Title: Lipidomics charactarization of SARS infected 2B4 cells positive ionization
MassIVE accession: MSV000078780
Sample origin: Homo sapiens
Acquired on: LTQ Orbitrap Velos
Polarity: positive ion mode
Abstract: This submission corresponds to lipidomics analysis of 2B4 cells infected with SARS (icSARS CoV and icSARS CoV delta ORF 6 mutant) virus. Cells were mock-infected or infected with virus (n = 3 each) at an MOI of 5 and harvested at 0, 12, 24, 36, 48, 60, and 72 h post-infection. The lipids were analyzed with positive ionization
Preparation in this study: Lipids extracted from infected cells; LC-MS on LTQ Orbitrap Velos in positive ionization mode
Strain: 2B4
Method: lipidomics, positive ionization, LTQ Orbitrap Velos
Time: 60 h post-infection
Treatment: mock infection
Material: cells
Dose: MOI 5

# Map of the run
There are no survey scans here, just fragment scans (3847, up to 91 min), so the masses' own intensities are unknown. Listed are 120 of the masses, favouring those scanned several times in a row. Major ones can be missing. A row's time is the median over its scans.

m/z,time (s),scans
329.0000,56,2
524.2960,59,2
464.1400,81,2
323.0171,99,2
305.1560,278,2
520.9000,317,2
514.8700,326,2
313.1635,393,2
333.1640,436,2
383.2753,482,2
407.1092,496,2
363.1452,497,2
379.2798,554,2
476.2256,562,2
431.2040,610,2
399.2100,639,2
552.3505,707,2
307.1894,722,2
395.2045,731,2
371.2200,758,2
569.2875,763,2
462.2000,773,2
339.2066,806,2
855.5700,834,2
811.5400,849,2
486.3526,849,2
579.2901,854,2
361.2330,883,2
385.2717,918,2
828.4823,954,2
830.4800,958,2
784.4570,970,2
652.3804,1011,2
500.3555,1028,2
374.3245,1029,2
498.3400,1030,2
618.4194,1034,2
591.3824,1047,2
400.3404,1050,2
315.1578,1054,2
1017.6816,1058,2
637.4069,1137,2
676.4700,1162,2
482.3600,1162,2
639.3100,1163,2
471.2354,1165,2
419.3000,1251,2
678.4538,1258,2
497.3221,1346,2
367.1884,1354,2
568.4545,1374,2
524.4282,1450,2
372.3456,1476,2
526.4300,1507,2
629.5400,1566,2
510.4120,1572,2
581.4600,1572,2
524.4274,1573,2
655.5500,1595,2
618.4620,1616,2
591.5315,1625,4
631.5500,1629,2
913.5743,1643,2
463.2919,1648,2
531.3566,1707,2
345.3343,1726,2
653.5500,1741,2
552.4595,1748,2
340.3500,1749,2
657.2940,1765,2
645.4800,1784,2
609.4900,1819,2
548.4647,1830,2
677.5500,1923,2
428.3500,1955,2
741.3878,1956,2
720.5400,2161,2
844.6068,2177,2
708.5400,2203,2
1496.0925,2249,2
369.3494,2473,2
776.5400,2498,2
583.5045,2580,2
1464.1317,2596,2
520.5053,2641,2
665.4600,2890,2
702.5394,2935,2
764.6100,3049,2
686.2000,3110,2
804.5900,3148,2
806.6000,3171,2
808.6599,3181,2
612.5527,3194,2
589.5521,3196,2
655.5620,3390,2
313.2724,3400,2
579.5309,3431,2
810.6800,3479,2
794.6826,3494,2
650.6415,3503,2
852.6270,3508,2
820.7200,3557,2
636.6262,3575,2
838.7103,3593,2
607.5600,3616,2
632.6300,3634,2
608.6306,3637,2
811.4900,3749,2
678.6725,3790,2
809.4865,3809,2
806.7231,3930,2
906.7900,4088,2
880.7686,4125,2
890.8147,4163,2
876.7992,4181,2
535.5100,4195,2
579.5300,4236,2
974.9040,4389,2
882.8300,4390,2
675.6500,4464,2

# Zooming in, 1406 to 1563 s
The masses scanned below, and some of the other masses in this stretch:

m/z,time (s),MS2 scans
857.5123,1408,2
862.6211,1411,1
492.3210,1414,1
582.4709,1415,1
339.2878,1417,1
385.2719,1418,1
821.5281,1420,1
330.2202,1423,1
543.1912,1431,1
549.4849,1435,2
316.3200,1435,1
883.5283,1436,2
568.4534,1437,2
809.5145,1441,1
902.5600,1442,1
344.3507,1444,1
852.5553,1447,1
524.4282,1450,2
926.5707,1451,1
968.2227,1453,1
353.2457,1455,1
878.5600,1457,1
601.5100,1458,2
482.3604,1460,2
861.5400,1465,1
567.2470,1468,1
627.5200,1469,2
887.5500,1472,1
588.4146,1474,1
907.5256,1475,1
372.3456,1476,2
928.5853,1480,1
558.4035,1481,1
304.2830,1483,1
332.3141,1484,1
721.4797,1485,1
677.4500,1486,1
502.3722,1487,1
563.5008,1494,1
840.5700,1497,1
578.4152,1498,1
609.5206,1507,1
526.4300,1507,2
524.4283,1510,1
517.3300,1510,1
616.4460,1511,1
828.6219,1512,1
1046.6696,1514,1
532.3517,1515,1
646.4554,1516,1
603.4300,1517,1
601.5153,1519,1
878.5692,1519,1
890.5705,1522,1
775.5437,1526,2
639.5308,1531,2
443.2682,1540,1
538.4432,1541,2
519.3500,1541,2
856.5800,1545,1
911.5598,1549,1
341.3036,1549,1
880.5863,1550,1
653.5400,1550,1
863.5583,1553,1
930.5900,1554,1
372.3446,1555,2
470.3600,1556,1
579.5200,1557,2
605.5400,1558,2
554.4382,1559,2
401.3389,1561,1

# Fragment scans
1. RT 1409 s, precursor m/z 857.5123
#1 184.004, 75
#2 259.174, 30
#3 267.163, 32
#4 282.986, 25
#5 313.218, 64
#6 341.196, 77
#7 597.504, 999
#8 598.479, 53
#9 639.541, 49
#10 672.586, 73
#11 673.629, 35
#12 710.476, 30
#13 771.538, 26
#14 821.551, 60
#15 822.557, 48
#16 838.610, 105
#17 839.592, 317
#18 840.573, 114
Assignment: Tentatively the lipid PI 36:5 (C45H77O13P, [M+H]+). This scan alone may not settle the call. (p = 0.70)

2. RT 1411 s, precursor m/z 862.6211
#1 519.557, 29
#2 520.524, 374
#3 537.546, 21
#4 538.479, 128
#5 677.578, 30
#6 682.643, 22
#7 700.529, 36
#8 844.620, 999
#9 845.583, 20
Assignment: Best ion formula, uncertain: C46H88NO13+. This scan alone may not settle the call.

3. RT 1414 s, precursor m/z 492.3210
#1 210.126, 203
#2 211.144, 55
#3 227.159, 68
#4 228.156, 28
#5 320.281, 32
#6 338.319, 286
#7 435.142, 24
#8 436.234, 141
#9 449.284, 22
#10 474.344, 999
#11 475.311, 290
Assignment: Best ion formula, uncertain: C28H47NO4P+. Another ion of the same compound would help confirm this. Some main peaks are unassigned, so the spectrum may be mixed.

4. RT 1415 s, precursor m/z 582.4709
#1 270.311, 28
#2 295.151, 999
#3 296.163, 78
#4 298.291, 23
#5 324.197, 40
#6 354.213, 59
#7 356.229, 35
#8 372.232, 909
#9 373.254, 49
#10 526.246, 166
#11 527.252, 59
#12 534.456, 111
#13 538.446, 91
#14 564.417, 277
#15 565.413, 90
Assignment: Best ion formula, uncertain: C34H64NO6+. This scan alone may not settle the call.

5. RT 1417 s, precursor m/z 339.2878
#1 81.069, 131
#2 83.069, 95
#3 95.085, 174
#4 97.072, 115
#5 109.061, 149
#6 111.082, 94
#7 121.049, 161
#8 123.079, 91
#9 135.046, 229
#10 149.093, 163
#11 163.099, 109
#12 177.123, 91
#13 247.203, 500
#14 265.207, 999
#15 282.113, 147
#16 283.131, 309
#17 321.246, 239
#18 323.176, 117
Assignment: Best ion formula, uncertain: C21H39O3+. Some main peaks are unassigned, so the spectrum may be mixed.

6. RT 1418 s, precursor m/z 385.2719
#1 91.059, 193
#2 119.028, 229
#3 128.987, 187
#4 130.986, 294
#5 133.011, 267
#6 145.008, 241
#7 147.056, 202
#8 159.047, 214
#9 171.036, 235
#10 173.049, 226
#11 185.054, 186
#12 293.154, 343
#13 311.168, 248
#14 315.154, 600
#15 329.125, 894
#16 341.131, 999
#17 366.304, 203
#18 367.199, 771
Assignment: Composition C25H37O3+; not identified further. This scan alone may not settle the call. Some main peaks are unassigned, so the spectrum may be mixed.

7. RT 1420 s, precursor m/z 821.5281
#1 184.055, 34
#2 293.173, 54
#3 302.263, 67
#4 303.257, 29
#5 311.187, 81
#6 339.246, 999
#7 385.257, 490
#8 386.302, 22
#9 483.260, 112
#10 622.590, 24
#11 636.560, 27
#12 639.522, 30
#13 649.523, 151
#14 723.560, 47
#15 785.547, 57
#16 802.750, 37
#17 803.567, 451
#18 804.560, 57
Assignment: Best ion formula, uncertain: C46H78O10P+. This scan alone may not settle the call.

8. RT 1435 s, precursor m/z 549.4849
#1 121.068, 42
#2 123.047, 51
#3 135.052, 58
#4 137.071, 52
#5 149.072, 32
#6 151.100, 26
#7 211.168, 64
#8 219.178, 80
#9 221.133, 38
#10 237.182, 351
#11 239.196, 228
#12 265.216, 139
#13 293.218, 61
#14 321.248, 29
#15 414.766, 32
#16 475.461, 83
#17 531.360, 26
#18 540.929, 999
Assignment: Composition C35H65O4+; not identified further. This scan alone may not settle the call. Some main peaks are unassigned, so the spectrum may be mixed.

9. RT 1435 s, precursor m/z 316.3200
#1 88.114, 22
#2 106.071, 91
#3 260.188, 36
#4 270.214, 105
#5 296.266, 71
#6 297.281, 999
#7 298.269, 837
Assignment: Best ion formula, uncertain: C19H42NO2+. This scan alone may not settle the call.

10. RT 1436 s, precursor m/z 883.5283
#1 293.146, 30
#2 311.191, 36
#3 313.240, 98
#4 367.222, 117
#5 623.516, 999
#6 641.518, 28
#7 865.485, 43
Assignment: Tentatively the lipid PI 38:6 (C47H79O13P, [M+H]+). This scan alone may not settle the call. (p = 0.67)

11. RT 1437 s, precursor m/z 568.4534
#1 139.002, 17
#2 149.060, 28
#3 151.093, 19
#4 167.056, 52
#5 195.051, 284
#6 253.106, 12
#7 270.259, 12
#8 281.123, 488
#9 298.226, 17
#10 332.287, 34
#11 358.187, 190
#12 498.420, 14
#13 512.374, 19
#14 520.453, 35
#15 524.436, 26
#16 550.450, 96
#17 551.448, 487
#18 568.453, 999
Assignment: Best ion formula, uncertain: C33H62NO6+. This scan alone may not settle the call. Some main peaks are unassigned, so the spectrum may be mixed.

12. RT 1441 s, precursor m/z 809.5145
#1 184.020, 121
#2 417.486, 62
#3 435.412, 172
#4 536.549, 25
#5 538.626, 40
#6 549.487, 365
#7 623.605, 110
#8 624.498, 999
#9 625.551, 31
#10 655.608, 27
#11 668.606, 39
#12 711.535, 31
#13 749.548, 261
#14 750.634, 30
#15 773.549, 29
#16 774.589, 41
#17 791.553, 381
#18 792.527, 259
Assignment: Best ion formula, uncertain: C41H78O13P+.

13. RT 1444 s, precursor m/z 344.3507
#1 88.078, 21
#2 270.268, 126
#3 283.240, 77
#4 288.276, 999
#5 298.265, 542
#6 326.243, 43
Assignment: Best ion formula, uncertain: C21H46NO2+. Some main peaks are unassigned, so the spectrum may be mixed.

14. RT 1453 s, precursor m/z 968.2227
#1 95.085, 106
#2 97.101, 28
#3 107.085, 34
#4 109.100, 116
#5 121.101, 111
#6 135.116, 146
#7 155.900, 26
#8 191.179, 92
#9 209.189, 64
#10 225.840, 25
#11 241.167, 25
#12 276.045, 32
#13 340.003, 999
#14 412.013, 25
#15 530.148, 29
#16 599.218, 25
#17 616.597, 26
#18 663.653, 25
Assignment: By mass alone: 135.116 C10H15+, 121.101 C9H13+, 109.100 C8H13+, 95.085 C7H11+. Formula: undetermined. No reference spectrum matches.

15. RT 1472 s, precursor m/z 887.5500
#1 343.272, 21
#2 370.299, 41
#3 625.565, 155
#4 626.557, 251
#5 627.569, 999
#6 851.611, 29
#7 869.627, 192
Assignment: Tentatively the lipid PI 38:5 (C47H81O13P, [M+H]+). What was isolated is the M+2 isotope of that ion. (p = 0.54)

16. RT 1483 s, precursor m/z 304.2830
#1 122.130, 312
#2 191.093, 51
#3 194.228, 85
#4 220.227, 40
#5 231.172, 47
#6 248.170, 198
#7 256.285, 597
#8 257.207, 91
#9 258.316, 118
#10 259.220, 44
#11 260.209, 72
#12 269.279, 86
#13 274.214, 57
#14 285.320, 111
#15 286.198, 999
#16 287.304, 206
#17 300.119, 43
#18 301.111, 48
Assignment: Composition C17H38NO3+; not identified further. This scan alone may not settle the call. Some main peaks are unassigned, so the spectrum may be mixed.

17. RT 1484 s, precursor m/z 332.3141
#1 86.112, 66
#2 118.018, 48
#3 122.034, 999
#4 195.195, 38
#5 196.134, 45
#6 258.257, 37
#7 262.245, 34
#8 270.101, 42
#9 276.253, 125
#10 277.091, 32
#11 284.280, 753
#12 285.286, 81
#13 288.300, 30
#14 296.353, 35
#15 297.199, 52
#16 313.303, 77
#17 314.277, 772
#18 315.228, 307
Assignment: Best ion formula, uncertain: C19H42NO3+. This scan alone may not settle the call. Some main peaks are unassigned, so the spectrum may be mixed.

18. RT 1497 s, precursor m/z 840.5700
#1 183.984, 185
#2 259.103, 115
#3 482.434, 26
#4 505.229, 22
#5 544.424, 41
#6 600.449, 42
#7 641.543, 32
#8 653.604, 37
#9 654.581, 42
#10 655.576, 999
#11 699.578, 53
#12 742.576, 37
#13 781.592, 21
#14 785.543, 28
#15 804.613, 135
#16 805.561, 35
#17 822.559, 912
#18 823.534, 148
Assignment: Mass differences fit H2O to 822.559. Tentatively the lipid PS 40:4 (C46H82NO10P, [M+H]+). This scan alone may not settle the call. (p = 0.67)

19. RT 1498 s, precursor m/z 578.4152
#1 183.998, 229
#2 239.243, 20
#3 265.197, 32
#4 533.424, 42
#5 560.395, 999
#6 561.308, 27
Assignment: Composition C30H61NO7P+; not identified further. This scan alone may not settle the call. Some main peaks are unassigned, so the spectrum may be mixed.

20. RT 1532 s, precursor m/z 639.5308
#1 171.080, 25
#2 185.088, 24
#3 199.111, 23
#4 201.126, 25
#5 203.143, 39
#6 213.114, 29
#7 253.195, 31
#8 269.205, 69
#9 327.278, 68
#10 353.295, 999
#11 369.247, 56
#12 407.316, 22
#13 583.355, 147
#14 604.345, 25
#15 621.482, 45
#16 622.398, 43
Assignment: Composition C42H71O4+; not identified further. This scan alone may not settle the call. Some main peaks are unassigned, so the spectrum may be mixed.

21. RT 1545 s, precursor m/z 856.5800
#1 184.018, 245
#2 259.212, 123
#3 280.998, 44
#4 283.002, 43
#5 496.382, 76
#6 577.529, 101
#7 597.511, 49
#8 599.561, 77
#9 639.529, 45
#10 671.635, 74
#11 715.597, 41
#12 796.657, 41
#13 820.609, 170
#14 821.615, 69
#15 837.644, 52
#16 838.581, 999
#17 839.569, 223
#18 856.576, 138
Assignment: Best ion formula, uncertain: C43H85NO13P+. What was isolated is the M+2 isotope of that ion.

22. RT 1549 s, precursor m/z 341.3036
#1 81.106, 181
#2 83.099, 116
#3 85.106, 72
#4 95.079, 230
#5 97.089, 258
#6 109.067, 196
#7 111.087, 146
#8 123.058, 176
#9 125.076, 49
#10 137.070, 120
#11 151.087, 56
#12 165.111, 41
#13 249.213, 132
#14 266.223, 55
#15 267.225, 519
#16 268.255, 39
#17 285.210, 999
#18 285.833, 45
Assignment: Best ion formula, uncertain: C21H41O3+. This scan alone may not settle the call. Some main peaks are unassigned, so the spectrum may be mixed.

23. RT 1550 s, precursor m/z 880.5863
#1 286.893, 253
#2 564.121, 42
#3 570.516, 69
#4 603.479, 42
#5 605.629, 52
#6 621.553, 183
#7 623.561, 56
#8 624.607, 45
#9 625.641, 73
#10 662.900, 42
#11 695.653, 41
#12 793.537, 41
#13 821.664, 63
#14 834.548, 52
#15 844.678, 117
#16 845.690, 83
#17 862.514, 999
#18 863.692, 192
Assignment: Best ion formula, uncertain: C45H87NO13P+. Some main peaks are unassigned, so the spectrum may be mixed.

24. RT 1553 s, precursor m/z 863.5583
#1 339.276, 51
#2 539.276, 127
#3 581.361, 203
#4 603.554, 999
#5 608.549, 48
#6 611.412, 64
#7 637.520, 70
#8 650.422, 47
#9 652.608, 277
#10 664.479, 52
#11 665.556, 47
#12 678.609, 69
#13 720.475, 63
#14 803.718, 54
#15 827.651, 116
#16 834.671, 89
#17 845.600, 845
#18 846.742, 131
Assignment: Best ion formula, uncertain: C45H84O13P+. This scan alone may not settle the call. Some main peaks are unassigned, so the spectrum may be mixed.

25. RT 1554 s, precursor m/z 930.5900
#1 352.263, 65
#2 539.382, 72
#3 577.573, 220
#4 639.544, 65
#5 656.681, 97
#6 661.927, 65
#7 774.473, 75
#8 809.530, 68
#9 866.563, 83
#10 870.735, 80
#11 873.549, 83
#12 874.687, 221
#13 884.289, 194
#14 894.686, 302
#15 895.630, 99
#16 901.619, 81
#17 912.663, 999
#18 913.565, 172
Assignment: Mass differences fit NH3 to 913.565. Best ion formula, uncertain: C49H87NO13P+. What was isolated is the M+2 isotope of that ion.

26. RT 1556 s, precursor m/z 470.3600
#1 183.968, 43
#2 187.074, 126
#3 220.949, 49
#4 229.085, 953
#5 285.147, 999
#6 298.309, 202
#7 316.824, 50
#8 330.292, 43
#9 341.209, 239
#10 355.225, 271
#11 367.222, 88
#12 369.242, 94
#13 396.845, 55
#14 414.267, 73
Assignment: Composition C30H48NO3+; not identified further. This scan alone may not settle the call. (p = 0.93)

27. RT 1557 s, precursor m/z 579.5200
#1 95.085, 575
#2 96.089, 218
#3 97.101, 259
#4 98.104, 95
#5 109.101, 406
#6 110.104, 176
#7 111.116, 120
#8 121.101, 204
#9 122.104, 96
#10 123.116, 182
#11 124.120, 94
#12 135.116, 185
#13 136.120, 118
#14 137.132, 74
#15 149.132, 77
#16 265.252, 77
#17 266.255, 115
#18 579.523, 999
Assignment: By mass alone: 135.116 C10H15+, 121.101 C9H13+, 109.101 C8H13+, 97.101 C7H13+, 95.085 C7H11+. Formula: undetermined. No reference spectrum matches.

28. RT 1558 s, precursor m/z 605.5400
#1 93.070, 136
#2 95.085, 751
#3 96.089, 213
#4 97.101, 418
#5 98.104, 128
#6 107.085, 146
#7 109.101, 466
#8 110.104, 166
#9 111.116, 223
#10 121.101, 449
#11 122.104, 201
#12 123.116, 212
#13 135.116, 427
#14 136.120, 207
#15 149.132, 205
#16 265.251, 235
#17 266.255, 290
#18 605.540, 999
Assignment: By mass alone: 135.116 C10H15+, 121.101 C9H13+, 109.101 C8H13+, 97.101 C7H13+, 95.085 C7H11+. Formula: undetermined. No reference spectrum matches.

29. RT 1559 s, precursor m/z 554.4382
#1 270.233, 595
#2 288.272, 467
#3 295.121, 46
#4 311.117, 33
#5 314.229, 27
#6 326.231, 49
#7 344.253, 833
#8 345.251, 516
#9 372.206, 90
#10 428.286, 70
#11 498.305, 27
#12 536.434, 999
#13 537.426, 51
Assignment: Best ion formula, uncertain: C32H60NO6+. This scan alone may not settle the call. (p = 0.81)

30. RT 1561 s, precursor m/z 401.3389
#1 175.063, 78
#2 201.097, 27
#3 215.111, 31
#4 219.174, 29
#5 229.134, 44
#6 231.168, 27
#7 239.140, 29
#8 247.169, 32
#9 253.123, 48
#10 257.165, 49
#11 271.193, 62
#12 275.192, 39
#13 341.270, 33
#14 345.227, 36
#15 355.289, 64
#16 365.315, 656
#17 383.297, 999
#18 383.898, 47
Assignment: Composition C27H45O2+; not identified further. This scan alone may not settle the call. Some main peaks are unassigned, so the spectrum may be mixed.

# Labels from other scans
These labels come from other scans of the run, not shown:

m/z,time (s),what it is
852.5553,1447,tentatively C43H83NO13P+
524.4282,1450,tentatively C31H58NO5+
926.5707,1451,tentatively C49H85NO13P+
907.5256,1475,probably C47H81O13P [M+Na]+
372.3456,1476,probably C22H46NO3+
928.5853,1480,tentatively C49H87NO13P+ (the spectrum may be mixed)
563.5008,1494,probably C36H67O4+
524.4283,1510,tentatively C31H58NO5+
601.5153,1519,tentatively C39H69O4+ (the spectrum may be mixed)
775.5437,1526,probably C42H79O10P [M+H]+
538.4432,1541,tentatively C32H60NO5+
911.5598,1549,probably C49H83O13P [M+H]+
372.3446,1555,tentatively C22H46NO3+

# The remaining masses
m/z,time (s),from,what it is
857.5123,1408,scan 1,"tentatively PI 36:5, C45H77O13P [M+H]+"
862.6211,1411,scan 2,tentatively C46H88NO13+
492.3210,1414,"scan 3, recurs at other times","tentatively C28H47NO4P+ (the spectrum may be mixed) (perhaps background, or a peak's tail)"
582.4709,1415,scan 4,tentatively C34H64NO6+
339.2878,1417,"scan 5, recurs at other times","tentatively C21H39O3+ (the spectrum may be mixed) (perhaps background, or a peak's tail)"
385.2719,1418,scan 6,probably C25H37O3+ (the spectrum may be mixed)
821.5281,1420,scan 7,tentatively C46H78O10P+
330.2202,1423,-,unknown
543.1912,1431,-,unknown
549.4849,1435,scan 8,probably C35H65O4+ (the spectrum may be mixed)
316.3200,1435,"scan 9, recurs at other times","tentatively C19H42NO2+ (perhaps background, or a peak's tail)"
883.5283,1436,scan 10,"tentatively PI 38:6, C47H79O13P [M+H]+"
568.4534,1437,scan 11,tentatively C33H62NO6+ (the spectrum may be mixed)
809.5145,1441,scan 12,tentatively C41H78O13P+
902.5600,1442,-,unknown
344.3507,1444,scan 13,tentatively C21H46NO2+ (the spectrum may be mixed)
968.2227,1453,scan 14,unknown
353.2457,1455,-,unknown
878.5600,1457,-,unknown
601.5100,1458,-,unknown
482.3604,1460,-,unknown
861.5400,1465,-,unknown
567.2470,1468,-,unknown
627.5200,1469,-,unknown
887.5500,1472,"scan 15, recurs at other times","perhaps an isotope peak of C47H82O13P+ (perhaps background, or a peak's tail)"
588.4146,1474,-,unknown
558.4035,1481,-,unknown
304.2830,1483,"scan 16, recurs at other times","probably C17H38NO3+ (the spectrum may be mixed) (perhaps background, or a peak's tail)"
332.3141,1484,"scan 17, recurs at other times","tentatively C19H42NO3+ (the spectrum may be mixed) (perhaps background, or a peak's tail)"
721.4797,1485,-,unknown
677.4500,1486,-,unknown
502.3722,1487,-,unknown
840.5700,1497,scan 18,"tentatively PS 40:4, C46H82NO10P [M+H]+"
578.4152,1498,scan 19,probably C30H61NO7P+ (the spectrum may be mixed)
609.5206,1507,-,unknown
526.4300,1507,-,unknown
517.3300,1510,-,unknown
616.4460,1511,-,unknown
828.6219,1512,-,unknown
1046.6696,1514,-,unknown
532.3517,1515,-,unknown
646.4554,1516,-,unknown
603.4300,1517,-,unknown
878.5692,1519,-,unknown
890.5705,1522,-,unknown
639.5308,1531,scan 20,probably C42H71O4+ (the spectrum may be mixed)
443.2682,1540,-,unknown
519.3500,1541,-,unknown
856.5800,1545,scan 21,perhaps an isotope peak of C43H85NO13P+
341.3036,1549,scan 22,tentatively C21H41O3+ (the spectrum may be mixed)
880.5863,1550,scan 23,tentatively C45H87NO13P+ (the spectrum may be mixed)
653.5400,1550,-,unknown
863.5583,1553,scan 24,tentatively C45H84O13P+ (the spectrum may be mixed)
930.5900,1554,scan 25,perhaps an isotope peak of C49H87NO13P+
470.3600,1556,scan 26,probably C30H48NO3+
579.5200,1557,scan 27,unknown
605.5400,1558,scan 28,unknown
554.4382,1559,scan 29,tentatively C32H60NO6+
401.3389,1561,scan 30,probably C27H45O2+ (the spectrum may be mixed)